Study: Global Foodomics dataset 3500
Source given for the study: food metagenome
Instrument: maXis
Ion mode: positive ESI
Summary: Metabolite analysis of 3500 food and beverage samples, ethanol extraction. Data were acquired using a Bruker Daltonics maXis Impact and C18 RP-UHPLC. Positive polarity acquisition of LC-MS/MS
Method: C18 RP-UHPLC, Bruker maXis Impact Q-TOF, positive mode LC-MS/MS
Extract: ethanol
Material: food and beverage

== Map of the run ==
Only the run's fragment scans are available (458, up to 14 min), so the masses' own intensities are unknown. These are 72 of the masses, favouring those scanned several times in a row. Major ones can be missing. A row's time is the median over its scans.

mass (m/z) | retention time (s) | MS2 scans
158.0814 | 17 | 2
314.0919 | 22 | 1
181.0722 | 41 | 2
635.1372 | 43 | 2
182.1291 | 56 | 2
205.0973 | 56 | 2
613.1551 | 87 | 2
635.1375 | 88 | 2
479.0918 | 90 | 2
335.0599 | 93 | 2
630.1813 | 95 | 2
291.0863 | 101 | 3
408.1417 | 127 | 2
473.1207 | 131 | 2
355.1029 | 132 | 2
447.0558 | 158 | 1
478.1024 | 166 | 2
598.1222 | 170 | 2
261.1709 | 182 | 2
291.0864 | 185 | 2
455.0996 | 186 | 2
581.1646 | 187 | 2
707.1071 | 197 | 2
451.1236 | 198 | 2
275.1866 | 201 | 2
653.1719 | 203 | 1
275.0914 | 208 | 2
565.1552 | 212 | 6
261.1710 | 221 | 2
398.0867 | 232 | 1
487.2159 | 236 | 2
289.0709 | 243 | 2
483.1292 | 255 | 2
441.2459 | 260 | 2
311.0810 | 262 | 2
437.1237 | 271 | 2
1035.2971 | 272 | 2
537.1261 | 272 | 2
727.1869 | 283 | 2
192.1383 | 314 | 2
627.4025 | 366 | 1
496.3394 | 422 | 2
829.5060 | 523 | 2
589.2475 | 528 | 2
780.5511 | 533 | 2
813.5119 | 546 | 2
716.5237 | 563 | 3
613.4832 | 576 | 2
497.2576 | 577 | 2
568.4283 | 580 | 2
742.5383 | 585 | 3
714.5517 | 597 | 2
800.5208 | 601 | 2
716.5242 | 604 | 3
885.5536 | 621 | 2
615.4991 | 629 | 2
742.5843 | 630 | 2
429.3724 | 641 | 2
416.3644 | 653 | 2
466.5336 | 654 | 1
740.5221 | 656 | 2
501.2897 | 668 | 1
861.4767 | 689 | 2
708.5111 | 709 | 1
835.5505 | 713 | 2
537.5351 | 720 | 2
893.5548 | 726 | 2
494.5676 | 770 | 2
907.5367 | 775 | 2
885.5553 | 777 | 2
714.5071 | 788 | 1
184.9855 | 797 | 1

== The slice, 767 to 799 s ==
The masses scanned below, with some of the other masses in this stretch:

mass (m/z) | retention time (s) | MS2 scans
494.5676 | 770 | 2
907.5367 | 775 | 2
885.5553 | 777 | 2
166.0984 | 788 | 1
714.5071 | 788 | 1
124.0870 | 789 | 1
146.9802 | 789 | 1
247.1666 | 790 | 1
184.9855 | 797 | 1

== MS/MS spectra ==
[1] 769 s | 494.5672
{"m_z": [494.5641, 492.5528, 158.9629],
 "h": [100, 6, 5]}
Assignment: The ion is C34H72N+. This scan alone may not settle the call.

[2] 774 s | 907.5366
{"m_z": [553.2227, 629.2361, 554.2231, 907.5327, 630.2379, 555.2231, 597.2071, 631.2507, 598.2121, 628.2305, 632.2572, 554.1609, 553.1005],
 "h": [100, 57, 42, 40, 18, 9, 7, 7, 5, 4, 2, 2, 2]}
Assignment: Best ion formula, uncertain: C55H72N4NaO6+.
Peak formulas, by exact mass:
  629.2361 C35H34N4NaO6+
  907.5327 C55H72N4NaO6+ (precursor)
Chance of each structure for C55H72N4O6 [M+Na]+:
  Pheophytin-b, C=Cc1c(C)c2cc3nc(c4c5[nH]c(cc6nc(cc1[nH]2)C(C=O)=C6CC)c(C)c5C(=O)C4C(=O)OC)C(CCC(=O)OCC=C(C)CCCC(C)CCCC(C)CCCC(C)C)C3C (12%)
  not listed (88%)

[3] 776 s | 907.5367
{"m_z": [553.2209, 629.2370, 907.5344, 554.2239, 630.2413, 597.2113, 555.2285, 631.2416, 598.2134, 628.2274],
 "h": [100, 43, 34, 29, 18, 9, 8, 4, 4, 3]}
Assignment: Best ion formula, uncertain: C55H72N4NaO6+.
Peak formulas, by exact mass:
  553.2209 C33H30N4NaO3+
  597.2113 C34H30N4NaO5+
  629.2370 C35H34N4NaO6+
  907.5344 C55H72N4NaO6+ (precursor)
Chance of each structure for C55H72N4O6 [M+Na]+:
  Pheophytin-b, C=Cc1c(C)c2cc3nc(c4c5[nH]c(cc6nc(cc1[nH]2)C(C=O)=C6CC)c(C)c5C(=O)C4C(=O)OC)C(CCC(=O)OCC=C(C)CCCC(C)CCCC(C)CCCC(C)C)C3C (13%)
  not listed (87%)

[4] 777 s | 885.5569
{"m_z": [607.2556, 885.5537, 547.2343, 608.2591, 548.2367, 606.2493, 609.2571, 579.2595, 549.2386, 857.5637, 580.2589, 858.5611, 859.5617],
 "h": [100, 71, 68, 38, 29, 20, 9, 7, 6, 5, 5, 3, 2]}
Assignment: Likely formula C55H72N4O6 ([M+H]+, ion C55H73N4O6+).
Peak formulas, by exact mass:
  547.2343 C33H31N4O4+
  579.2595 C34H35N4O5+
  606.2493 C35H34N4O6+•
  607.2556 C35H35N4O6+
  885.5537 C55H73N4O6+ (precursor)

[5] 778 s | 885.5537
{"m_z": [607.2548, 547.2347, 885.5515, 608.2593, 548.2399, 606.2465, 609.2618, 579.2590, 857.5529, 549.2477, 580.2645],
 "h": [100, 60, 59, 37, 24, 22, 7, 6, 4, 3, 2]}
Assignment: Likely formula C55H72N4O6 ([M+H]+, ion C55H73N4O6+). Class: Tetrapyrroles and derivatives.
Peak formulas, by exact mass:
  547.2347 C33H31N4O4+
  579.2590 C34H35N4O5+
  606.2465 C35H34N4O6+•
  607.2548 C35H35N4O6+
  885.5515 C55H73N4O6+ (precursor)

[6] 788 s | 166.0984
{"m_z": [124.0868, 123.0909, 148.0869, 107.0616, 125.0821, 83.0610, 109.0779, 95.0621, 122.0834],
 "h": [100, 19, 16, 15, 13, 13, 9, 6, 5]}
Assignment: Likely formula C8H11N3O ([M+H]+, ion C8H12N3O+).
Peak formulas, by exact mass:
  83.0610 C4H7N2+ (loss of C4H5NO)
  123.0909 C7H11N2+ (loss of HNCO)
  124.0868 C6H10N3+ (loss of C2H2O)
  148.0869 C8H10N3+ (loss of H2O)
Chance of each structure for C8H11N3O [M+H]+:
  N-(2,4-diaminophenyl)acetamide, CC(=O)Nc1ccc(N)cc1N (6%)
  CC(=O)Nc1ccc(C)c(N)n1 (in silico) (5%)
  CC(=O)Nc1nc(N)ccc1C (in silico) (4%)
  CC(=O)Nc1cc(C)cc(N)n1 (in silico) (4%)
  not listed (81%)

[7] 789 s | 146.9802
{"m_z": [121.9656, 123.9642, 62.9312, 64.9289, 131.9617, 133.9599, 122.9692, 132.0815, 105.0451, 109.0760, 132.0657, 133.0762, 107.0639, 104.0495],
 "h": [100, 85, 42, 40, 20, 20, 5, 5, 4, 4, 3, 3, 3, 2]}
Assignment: Likely inorganic or metal-containing ion.

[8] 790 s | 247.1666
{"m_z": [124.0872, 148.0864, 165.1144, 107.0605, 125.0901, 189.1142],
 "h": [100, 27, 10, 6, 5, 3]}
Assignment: Best ion formula, uncertain: C12H19N6+.
Peak formulas, by exact mass:
  107.0605 C6H7N2+
  124.0872 C6H10N3+
  148.0864 C8H10N3+ (loss of C4H9N3)
  165.1144 C8H13N4+ (loss of C4H6N2)

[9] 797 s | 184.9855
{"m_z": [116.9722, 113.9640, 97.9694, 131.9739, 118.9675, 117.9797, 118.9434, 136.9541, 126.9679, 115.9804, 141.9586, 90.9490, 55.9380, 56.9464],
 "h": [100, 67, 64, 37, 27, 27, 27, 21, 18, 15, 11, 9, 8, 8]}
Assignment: Likely inorganic or metal-containing ion. This scan alone may not settle the call.

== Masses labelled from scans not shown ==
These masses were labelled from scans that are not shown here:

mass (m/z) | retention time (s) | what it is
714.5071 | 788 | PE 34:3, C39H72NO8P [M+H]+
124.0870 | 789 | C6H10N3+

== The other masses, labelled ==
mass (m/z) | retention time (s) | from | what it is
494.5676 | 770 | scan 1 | probably C34H72N+
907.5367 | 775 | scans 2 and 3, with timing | probably [M+Na]+ of the molecule that gives 885.5553 (C55H72N4O6)
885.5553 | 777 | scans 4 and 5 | probably C55H72N4O6 [M+H]+
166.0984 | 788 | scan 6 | probably C8H11N3O [M+H]+
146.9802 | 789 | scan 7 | probably an inorganic or metal-containing ion
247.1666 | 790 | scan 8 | tentatively C12H19N6+
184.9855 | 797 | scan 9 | probably an inorganic or metal-containing ion

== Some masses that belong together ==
- At 777 s, 2 masses probably come from one molecule, C55H72N4O6: 885.5553 [M+H]+ and 907.5367 [M+Na]+.